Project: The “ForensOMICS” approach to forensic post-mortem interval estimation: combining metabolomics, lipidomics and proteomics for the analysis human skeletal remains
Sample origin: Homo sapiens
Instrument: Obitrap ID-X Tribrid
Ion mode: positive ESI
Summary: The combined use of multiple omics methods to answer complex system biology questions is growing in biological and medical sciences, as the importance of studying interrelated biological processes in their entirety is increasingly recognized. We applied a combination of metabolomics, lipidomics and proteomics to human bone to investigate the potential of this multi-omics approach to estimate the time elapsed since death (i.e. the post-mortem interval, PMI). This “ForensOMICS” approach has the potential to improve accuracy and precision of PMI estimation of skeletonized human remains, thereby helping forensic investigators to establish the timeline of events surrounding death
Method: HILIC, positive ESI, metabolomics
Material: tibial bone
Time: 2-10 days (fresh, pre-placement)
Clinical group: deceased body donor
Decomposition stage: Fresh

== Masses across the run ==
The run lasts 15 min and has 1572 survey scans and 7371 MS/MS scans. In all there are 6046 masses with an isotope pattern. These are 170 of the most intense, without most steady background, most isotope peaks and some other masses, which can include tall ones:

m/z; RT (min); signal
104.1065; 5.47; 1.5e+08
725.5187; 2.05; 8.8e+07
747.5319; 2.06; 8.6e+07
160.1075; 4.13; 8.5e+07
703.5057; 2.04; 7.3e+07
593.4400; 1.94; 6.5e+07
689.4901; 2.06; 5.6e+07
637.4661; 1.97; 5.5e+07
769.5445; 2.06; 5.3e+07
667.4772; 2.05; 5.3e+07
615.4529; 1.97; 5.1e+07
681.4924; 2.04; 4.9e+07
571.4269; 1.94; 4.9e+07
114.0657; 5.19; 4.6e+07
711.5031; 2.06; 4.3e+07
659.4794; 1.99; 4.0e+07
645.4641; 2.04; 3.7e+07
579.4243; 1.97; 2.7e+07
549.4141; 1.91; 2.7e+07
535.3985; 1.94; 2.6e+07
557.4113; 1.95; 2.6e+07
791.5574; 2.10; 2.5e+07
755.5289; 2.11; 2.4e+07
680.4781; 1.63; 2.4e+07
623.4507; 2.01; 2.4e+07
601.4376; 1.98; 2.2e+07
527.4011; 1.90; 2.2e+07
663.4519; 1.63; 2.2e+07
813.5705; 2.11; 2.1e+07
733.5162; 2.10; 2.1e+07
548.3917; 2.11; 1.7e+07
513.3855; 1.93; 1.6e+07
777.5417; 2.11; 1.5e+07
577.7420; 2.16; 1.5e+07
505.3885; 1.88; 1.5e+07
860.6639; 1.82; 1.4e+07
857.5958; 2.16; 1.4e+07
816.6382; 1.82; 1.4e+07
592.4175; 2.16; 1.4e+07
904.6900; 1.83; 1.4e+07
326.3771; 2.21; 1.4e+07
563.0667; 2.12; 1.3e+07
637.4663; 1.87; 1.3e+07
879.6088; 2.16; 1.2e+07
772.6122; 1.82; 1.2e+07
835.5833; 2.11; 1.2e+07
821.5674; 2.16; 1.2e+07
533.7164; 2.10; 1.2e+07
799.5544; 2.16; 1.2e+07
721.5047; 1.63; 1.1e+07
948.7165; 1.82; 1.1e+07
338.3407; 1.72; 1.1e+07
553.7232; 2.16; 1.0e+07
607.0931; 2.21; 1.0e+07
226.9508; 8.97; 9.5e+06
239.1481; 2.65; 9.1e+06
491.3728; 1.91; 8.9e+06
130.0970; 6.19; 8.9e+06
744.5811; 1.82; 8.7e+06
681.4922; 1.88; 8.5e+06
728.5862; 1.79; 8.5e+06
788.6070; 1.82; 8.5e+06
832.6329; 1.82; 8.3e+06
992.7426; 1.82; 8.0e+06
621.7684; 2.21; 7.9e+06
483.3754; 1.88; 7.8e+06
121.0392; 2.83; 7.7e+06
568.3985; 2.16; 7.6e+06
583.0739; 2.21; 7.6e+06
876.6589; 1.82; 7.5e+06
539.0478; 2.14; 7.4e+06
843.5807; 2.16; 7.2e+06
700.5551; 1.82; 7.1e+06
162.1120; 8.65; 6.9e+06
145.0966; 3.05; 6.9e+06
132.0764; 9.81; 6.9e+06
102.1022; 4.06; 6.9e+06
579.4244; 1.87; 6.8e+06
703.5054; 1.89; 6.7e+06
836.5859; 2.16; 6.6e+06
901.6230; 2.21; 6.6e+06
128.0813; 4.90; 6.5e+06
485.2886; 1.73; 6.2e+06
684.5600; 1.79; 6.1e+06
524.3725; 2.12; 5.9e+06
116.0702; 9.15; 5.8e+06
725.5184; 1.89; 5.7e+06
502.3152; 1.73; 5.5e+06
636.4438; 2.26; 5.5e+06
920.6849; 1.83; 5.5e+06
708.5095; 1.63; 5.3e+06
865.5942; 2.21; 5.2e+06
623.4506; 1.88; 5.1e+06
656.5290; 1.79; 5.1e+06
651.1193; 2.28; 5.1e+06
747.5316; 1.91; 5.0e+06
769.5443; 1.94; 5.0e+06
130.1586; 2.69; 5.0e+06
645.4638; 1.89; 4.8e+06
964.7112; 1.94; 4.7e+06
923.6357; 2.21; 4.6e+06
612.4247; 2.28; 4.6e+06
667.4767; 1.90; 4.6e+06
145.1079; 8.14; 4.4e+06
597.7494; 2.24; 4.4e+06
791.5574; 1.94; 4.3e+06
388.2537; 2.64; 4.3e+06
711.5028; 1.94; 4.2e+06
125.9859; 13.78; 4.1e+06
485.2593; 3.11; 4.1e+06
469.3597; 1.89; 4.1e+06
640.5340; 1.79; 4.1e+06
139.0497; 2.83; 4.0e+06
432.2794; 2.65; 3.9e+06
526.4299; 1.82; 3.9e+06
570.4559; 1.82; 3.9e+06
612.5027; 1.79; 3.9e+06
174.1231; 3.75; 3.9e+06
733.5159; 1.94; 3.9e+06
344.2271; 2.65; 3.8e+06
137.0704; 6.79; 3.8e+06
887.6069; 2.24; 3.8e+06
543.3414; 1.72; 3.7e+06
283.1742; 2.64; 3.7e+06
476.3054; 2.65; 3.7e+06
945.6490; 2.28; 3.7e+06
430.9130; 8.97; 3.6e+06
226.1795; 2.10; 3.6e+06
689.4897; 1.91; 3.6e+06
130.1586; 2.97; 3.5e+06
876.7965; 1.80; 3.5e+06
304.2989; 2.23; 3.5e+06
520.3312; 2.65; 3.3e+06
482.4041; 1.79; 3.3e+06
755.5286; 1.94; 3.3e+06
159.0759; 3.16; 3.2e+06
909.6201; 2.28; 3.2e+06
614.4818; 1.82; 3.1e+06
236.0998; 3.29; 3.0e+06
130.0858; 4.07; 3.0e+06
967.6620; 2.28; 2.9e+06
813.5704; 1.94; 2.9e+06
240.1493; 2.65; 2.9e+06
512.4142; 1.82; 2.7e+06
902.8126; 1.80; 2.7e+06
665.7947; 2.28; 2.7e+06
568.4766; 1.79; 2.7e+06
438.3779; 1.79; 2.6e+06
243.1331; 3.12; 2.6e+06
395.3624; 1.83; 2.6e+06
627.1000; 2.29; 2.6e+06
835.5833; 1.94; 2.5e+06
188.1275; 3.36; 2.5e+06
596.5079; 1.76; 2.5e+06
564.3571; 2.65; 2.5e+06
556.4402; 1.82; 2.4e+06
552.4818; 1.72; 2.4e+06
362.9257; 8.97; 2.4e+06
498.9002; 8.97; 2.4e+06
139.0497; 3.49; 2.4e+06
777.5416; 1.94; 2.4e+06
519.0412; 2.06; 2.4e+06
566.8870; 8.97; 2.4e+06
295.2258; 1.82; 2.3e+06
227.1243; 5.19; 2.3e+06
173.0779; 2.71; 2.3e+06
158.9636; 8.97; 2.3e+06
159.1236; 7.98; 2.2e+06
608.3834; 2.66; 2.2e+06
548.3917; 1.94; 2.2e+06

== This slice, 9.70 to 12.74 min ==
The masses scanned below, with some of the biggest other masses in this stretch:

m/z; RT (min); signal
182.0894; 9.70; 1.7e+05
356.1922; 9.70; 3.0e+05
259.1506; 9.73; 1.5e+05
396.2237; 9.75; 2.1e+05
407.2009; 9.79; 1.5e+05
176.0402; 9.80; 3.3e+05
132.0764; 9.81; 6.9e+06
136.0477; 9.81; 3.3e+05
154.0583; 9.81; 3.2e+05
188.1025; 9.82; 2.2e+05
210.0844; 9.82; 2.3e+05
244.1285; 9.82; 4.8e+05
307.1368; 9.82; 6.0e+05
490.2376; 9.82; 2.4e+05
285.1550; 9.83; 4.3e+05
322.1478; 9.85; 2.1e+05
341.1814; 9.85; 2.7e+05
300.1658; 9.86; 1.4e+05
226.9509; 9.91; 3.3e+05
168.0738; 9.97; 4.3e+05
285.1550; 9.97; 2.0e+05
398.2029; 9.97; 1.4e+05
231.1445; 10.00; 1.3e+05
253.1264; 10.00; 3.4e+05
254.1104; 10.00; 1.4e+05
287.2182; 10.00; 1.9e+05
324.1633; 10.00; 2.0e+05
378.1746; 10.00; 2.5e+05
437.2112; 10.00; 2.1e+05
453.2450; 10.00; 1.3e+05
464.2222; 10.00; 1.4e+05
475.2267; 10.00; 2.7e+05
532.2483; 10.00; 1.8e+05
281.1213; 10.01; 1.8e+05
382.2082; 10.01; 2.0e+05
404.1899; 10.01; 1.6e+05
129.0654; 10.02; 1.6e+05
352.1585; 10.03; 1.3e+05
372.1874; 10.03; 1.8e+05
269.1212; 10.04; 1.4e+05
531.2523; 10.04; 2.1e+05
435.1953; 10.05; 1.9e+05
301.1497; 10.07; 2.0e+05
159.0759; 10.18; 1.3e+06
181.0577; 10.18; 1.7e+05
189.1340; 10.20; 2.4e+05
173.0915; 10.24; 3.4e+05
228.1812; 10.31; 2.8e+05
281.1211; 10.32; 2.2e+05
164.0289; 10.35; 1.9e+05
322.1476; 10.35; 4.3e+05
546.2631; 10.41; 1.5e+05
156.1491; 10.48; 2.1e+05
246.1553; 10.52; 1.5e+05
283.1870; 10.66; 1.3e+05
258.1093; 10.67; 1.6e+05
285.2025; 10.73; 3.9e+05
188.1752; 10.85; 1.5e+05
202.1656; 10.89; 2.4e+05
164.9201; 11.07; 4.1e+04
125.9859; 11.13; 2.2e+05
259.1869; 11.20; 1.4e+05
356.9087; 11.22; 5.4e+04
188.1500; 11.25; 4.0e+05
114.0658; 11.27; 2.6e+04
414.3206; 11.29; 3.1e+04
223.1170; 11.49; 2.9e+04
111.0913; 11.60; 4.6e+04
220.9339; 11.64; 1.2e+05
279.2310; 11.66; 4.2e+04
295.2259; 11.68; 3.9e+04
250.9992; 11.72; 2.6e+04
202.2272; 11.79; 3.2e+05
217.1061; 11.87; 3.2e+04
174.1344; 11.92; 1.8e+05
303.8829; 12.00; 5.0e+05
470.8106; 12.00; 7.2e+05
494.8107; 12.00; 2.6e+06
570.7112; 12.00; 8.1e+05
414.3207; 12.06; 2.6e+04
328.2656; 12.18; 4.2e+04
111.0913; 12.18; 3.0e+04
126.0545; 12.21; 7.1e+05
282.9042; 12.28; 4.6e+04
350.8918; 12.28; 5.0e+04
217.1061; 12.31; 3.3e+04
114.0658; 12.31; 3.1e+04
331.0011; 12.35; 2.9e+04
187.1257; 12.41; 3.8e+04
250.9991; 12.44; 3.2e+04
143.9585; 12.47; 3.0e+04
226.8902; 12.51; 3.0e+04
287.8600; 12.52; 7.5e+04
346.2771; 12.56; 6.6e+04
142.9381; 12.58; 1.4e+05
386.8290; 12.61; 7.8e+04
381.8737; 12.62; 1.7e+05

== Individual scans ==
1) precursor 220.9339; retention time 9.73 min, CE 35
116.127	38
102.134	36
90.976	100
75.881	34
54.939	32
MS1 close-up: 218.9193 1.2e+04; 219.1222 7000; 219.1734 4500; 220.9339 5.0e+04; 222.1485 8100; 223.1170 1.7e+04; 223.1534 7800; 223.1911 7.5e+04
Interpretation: Likely inorganic or metal-containing ion.

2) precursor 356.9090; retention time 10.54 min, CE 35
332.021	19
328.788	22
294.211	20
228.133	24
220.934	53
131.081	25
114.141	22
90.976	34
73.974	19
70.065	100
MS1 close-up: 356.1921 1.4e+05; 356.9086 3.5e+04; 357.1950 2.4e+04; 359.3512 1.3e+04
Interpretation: No formula scored well. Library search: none.

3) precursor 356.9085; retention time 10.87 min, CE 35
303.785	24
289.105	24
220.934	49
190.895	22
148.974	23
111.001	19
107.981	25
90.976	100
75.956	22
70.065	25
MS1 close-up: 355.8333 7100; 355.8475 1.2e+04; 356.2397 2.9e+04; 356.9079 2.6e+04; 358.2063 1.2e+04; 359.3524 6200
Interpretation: Likely inorganic or metal-containing ion.

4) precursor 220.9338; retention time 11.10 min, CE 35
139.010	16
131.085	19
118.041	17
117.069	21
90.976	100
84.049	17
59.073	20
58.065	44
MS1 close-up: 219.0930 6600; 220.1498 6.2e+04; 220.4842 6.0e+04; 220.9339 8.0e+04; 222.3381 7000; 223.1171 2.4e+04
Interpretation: No formula scored well. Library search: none.

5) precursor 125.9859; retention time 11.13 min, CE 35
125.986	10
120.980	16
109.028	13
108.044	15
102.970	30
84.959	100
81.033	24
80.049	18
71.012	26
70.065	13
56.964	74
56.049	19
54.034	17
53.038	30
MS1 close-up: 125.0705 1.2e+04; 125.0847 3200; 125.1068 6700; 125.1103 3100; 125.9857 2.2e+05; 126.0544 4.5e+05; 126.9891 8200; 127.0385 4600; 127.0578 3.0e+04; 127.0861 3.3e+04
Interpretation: Probably not a sample metabolite as such: calcium adduct ion, CaC3H4NO2+. The spectrum may be mixed.

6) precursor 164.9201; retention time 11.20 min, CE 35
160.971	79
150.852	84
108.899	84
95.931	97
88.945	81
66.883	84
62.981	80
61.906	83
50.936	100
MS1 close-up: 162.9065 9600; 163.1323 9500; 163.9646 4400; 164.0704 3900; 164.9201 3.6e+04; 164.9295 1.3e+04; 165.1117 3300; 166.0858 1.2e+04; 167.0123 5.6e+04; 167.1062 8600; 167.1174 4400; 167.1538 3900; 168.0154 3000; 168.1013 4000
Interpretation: Likely inorganic or metal-containing ion.

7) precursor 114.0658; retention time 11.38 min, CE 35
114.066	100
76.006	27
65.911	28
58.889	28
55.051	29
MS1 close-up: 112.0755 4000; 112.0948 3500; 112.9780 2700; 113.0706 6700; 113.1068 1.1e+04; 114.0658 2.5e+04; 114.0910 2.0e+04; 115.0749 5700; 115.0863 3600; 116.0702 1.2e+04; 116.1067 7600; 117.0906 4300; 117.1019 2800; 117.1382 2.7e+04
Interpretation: The ion is C4H8N3O+. A better scan would help confirm this.

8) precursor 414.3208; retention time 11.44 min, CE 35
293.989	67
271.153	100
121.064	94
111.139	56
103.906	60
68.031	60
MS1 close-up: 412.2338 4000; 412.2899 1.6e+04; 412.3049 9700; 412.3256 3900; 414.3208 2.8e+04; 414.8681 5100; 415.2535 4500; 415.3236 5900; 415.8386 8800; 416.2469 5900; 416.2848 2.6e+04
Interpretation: The ion is C23H44NO5+. A better scan would help confirm this. Some main peaks are unassigned, so the spectrum may be mixed.

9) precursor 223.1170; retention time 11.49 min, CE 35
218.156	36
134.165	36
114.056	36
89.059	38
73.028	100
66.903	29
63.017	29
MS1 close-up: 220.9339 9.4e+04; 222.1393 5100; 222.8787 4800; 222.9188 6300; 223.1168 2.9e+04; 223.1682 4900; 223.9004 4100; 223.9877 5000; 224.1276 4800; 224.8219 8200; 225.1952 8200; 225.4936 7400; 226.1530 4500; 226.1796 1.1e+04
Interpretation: Best ion formula, uncertain: C9H19O6+. Some main peaks are unassigned, so the spectrum may be mixed.

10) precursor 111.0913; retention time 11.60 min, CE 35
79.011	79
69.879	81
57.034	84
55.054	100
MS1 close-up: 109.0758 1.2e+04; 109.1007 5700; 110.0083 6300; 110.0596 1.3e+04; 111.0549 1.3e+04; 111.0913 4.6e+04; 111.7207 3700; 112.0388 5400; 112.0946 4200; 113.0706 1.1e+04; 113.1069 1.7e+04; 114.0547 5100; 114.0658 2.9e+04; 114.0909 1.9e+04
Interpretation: The ion is C6H11N2+. Some main peaks are unassigned, so the spectrum may be mixed.

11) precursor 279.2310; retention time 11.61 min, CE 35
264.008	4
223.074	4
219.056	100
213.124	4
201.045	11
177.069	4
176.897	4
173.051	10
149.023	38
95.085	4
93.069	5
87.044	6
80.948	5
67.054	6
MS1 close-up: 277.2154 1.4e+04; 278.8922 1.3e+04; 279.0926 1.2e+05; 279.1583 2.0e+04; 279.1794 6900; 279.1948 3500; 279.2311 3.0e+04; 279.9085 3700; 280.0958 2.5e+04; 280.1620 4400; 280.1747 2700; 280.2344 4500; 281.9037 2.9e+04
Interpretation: The ion is C18H31O2+. This ion alone may not settle the call. The spectrum may be mixed.

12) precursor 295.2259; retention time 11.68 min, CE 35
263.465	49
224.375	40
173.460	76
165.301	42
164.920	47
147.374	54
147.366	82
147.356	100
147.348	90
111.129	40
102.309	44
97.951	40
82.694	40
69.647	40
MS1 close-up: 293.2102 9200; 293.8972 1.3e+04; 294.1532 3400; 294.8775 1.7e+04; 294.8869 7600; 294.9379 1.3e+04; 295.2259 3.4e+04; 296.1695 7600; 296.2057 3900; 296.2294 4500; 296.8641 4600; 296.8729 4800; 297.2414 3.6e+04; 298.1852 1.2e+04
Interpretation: The ion is C18H31O3+. A better scan would help confirm this. Some main peaks are unassigned, so the spectrum may be mixed. The spectrum may be mixed.

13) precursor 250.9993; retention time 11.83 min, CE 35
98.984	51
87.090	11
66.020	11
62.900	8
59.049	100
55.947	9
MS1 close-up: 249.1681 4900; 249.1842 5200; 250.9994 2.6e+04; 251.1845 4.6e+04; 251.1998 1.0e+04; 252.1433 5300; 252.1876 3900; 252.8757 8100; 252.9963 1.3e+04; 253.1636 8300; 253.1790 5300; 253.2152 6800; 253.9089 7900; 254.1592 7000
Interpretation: [M+H]+ of C6H13Cl2O4P; best candidate, uncertain: Bis-(1-chloro-2-propyl) phosphate, CC(CCl)OP(=O)(O)OC(C)CCl. The spectrum may be mixed.
Ranked candidates for C6H13Cl2O4P [M+H]+: Bis-(1-chloro-2-propyl) phosphate, CC(CCl)OP(=O)(O)OC(C)CCl, p=0.57; not listed, p=0.43
Annotated peaks: 59.049: C3H7O+

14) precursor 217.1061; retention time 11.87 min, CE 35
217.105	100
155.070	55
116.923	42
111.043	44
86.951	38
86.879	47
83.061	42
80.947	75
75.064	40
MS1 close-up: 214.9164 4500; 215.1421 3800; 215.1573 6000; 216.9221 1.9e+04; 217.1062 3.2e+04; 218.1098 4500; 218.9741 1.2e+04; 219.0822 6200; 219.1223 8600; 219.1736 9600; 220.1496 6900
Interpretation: Best ion formula, uncertain: C10H17O5+. A better scan would help confirm this. Some main peaks are unassigned, so the spectrum may be mixed.

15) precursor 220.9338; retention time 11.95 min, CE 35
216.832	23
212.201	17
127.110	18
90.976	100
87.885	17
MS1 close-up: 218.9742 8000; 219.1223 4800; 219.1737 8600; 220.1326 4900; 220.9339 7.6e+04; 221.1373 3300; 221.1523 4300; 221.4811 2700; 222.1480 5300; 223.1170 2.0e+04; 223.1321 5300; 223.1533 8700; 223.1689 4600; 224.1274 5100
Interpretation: Likely inorganic or metal-containing ion.

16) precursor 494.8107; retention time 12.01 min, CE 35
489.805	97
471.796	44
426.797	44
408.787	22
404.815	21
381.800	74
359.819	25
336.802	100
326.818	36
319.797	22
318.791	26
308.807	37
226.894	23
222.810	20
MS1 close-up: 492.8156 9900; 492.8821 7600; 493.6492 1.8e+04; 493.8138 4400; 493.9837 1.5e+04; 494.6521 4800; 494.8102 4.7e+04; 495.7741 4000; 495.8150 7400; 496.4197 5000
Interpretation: Likely inorganic or metal-containing ion.

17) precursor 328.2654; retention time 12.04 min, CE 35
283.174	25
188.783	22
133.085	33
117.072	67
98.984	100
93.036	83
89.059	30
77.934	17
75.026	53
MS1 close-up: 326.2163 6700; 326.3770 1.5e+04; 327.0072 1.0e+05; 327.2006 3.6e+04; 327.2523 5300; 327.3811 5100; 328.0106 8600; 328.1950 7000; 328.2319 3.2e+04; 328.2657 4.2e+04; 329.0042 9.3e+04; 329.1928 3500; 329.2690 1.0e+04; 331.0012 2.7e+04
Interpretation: No formula scored well. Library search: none. The spectrum may be mixed.

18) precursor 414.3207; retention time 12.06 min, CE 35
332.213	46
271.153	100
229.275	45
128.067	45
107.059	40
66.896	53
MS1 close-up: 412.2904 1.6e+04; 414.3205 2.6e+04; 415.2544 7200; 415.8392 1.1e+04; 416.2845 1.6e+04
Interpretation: The ion is C23H44NO5+. A better scan would help confirm this.

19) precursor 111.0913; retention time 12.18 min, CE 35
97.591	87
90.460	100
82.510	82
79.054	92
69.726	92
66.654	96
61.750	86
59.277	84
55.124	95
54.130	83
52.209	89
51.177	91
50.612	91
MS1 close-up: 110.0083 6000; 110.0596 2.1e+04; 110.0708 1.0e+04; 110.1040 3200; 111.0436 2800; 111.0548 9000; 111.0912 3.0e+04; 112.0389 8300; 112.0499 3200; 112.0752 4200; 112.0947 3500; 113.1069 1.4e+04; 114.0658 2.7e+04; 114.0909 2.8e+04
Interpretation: The ion is C6H11N2+. A better scan would help confirm this. Some main peaks are unassigned, so the spectrum may be mixed.

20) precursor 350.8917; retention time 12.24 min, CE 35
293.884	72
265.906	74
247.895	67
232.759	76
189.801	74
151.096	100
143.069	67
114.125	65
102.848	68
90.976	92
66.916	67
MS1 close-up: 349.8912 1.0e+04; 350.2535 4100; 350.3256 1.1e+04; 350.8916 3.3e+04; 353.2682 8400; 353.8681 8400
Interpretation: Likely inorganic or metal-containing ion.

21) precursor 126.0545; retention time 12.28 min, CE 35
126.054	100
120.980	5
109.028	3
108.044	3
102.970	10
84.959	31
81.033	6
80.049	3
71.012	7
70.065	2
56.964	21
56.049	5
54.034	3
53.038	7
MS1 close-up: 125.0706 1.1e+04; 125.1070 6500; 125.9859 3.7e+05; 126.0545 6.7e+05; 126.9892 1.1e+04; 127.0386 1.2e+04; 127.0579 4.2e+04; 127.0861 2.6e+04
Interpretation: Likely formula C6H7NO2 ([M+H]+, ion C6H8NO2+).

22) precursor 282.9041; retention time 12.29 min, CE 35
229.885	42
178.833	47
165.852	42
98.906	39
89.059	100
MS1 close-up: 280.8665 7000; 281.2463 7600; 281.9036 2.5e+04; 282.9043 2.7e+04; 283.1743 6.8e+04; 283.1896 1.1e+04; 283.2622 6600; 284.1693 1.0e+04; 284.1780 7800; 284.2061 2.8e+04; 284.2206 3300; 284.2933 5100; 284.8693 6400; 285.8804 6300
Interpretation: Likely inorganic or metal-containing ion. The spectrum may be mixed.

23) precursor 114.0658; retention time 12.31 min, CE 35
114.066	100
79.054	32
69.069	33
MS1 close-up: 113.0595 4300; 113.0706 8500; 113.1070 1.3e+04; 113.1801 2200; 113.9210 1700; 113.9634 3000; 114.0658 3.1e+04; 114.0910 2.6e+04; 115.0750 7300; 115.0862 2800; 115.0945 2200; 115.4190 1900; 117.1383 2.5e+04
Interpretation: Best ion formula, uncertain: C4H8N3O+. The spectrum may be mixed.

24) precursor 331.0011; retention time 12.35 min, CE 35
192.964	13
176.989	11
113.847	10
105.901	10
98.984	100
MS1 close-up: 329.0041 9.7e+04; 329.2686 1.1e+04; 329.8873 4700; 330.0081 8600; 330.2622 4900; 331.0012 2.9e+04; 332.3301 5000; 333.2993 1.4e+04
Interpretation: Likely inorganic or metal-containing ion.

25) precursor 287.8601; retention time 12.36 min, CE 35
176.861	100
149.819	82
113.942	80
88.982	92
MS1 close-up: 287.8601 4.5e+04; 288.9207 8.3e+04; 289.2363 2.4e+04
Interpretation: Likely inorganic or metal-containing ion.

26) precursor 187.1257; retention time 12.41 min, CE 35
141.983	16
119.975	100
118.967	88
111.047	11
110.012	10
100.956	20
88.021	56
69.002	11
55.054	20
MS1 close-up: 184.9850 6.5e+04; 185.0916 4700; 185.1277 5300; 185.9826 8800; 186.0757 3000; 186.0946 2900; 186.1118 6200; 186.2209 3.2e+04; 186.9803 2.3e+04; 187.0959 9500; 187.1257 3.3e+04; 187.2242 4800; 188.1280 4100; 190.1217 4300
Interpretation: The ion is C9H19N2S+. A better scan would help confirm this. Some main peaks are unassigned, so the spectrum may be mixed. The spectrum may be mixed.

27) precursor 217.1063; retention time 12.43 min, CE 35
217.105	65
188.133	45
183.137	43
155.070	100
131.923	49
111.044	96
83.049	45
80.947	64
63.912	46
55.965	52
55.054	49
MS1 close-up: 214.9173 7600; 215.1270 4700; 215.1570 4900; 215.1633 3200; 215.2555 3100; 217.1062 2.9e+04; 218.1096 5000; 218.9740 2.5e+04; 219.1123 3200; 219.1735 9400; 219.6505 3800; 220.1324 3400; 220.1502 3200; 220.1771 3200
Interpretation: Best ion formula, uncertain: C10H17O5+. A better scan would help confirm this.

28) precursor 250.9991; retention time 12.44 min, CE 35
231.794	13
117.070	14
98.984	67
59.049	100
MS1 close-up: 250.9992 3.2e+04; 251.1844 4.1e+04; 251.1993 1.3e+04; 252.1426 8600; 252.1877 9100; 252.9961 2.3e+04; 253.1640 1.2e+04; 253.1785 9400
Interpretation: Best ion formula, uncertain: C6H14Cl2O4P+. The spectrum may be mixed.
Ranked candidates for C6H13Cl2O4P [M+H]+: Bis-(1-chloro-2-propyl) phosphate, CC(CCl)OP(=O)(O)OC(C)CCl, p=0.24; not listed, p=0.76
Annotated peaks: 59.049: C3H7O+

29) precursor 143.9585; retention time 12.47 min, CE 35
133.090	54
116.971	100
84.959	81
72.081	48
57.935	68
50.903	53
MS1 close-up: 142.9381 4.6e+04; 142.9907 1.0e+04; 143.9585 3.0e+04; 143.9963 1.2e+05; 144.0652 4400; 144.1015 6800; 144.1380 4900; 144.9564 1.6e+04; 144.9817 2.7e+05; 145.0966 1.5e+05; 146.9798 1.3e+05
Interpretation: Likely inorganic or metal-containing ion. The spectrum may be mixed.

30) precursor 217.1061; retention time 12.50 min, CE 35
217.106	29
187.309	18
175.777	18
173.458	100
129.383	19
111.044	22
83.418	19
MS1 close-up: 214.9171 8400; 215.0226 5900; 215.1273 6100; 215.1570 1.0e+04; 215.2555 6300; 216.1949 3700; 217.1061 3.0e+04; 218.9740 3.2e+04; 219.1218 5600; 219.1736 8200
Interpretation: Best ion formula, uncertain: C10H17O5+. A better scan would help confirm this. Some main peaks are unassigned, so the spectrum may be mixed.

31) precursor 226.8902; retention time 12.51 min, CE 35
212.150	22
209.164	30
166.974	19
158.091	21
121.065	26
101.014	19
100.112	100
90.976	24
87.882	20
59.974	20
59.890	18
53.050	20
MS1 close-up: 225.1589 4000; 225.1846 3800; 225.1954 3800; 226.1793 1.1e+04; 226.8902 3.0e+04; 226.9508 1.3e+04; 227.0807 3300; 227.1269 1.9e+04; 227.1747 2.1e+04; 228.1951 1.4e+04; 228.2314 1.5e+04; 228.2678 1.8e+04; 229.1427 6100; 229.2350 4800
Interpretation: Likely inorganic or metal-containing ion. A better scan would help confirm this. The spectrum may be mixed.

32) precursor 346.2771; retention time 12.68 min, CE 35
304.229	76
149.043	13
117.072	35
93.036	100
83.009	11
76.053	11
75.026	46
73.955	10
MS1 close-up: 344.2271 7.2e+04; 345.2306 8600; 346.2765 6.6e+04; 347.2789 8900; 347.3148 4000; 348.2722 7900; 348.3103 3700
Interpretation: Losses from the precursor: C3H6 to 304.229. Ranked ion formulas (unconfirmed): C19H40NO2S+ 0.31. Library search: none.

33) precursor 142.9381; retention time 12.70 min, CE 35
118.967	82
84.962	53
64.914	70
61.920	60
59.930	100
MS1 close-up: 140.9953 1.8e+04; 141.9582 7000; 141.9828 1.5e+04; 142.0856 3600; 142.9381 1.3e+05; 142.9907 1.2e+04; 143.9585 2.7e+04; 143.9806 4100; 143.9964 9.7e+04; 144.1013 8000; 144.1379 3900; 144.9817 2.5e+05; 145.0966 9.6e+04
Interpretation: Likely inorganic or metal-containing ion.

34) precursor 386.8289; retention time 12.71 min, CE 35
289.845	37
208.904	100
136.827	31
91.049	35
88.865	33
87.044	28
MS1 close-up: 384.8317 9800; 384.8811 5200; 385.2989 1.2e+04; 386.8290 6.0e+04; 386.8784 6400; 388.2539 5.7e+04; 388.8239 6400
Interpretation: Likely inorganic or metal-containing ion.

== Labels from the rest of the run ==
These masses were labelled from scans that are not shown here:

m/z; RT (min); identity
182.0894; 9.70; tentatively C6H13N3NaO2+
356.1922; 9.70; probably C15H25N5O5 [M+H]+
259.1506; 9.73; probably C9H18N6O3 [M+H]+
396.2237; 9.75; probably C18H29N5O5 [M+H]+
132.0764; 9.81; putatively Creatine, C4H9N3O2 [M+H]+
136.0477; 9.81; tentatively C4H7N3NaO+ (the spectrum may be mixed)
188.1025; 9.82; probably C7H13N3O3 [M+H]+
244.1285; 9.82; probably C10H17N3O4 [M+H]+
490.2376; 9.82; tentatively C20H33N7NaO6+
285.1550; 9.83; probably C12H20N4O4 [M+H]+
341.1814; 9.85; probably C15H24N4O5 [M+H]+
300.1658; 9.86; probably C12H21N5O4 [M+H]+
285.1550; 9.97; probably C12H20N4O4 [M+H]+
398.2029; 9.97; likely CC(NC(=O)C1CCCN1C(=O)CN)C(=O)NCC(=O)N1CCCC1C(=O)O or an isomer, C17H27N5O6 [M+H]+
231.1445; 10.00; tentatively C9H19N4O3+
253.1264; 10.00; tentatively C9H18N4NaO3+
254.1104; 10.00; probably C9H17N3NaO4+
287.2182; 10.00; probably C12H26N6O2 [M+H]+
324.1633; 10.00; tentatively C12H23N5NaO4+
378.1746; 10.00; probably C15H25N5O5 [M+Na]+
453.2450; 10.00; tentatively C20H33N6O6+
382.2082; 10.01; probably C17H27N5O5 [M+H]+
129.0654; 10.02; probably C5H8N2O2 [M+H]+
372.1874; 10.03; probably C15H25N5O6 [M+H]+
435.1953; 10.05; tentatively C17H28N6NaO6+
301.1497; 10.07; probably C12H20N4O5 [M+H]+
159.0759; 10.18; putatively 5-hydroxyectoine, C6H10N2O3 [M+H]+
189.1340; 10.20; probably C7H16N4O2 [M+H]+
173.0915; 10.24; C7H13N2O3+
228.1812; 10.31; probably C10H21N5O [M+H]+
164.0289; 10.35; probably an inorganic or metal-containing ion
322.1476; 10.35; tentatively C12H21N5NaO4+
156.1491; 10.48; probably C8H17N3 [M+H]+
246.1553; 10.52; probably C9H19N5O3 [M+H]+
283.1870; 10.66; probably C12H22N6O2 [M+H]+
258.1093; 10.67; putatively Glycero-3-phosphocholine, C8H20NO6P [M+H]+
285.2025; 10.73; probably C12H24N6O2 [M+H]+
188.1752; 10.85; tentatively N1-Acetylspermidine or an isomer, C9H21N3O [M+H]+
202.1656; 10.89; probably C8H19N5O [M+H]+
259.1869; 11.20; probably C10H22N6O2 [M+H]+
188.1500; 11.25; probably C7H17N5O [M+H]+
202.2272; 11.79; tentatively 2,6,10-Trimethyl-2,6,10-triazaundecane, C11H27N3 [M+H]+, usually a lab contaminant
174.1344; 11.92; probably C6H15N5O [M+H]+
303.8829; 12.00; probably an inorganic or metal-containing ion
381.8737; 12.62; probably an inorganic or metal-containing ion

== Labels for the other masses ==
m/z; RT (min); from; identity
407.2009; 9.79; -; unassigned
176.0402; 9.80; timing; probably [M+2Na-H]+ of the molecule that gives 132.0764 (putatively Creatine)
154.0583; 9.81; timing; probably [M+Na]+ of the molecule that gives 132.0764 (putatively Creatine)
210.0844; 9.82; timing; probably [M+Na]+ of the molecule that gives 188.1025 (C7H13N3O3)
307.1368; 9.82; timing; probably [M+Na]+ of the molecule that gives 285.1550 (C12H20N4O4)
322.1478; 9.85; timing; probably [M+Na]+ of the molecule that gives 300.1658 (C12H21N5O4)
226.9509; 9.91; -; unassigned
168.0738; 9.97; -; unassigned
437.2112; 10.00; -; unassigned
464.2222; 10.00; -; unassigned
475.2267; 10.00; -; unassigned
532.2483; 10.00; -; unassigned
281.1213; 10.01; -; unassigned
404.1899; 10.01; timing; probably [M+Na]+ of the molecule that gives 382.2082 (C17H27N5O5)
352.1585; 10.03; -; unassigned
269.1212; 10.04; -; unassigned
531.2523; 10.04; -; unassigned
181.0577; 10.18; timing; probably [M+Na]+ of the molecule that gives 159.0759 (putatively 5-hydroxyectoine)
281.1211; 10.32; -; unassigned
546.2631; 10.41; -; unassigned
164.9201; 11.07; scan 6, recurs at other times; probably an inorganic or metal-containing ion (perhaps background, or a peak's tail)
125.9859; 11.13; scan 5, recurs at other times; probably a calcium adduct ion (perhaps background, or a peak's tail)
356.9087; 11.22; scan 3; probably an inorganic or metal-containing ion
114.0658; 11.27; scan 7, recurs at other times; probably C4H8N3O+ (perhaps background, or a peak's tail)
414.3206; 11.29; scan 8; probably C23H44NO5+ (the spectrum may be mixed)
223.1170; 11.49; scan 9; tentatively C9H19O6+ (the spectrum may be mixed)
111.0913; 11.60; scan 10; probably C6H11N2+ (the spectrum may be mixed)
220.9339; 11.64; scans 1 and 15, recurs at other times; probably an inorganic or metal-containing ion (perhaps background, or a peak's tail)
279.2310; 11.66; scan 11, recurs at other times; probably C18H31O2+ (the spectrum may be mixed) (perhaps background, or a peak's tail)
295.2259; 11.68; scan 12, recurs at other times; probably C18H31O3+ (the spectrum may be mixed) (perhaps background, or a peak's tail)
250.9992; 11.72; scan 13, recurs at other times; tentatively Bis-(1-chloro-2-propyl) phosphate, C6H13Cl2O4P [M+H]+ (the spectrum may be mixed), usually a lab contaminant (perhaps background, or a peak's tail)
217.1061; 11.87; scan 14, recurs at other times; tentatively C10H17O5+ (the spectrum may be mixed) (perhaps background, or a peak's tail)
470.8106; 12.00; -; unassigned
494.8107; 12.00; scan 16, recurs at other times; probably an inorganic or metal-containing ion (perhaps background, or a peak's tail)
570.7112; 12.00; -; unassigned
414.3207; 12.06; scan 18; probably C23H44NO5+
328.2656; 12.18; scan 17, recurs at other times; unassigned (perhaps background, or a peak's tail)
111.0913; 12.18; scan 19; probably C6H11N2+ (the spectrum may be mixed)
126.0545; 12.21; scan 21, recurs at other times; probably C6H7NO2 [M+H]+ (perhaps background, or a peak's tail)
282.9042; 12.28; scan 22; probably an inorganic or metal-containing ion
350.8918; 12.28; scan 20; probably an inorganic or metal-containing ion
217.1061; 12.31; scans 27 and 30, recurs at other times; tentatively C10H17O5+ (perhaps background, or a peak's tail)
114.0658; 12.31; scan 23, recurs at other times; tentatively C4H8N3O+ (the spectrum may be mixed) (perhaps background, or a peak's tail)
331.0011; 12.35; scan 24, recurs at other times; probably an inorganic or metal-containing ion (perhaps background, or a peak's tail)
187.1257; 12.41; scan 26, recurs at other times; probably C9H19N2S+ (the spectrum may be mixed) (perhaps background, or a peak's tail)
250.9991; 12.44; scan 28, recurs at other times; tentatively C6H14Cl2O4P+ (the spectrum may be mixed) (perhaps background, or a peak's tail)
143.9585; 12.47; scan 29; probably an inorganic or metal-containing ion
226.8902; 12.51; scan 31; probably an inorganic or metal-containing ion
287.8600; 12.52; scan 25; probably an inorganic or metal-containing ion
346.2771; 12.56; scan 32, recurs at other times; unassigned (perhaps background, or a peak's tail)
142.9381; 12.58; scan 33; probably an inorganic or metal-containing ion
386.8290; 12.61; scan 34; probably an inorganic or metal-containing ion

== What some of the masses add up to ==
- At 9.81 min, 3 masses probably come from one molecule, putatively Creatine (C4H9N3O2): 132.0764 [M+H]+, 154.0583 [M+Na]+ and 176.0402 [M+2Na-H]+.
- At 9.82 min, 2 masses probably come from one molecule, C7H13N3O3: 188.1025 [M+H]+ and 210.0844 [M+Na]+.
- At 9.83 min, 2 masses probably come from one molecule, C12H20N4O4: 285.1550 [M+H]+ and 307.1368 [M+Na]+.
- At 9.86 min, 2 masses probably come from one molecule, C12H21N5O4: 300.1658 [M+H]+ and 322.1478 [M+Na]+.
- At 10.01 min, 2 masses probably come from one molecule, C17H27N5O5: 382.2082 [M+H]+ and 404.1899 [M+Na]+.
- At 10.18 min, 2 masses probably come from one molecule, putatively 5-hydroxyectoine (C6H10N2O3): 159.0759 [M+H]+ and 181.0577 [M+Na]+.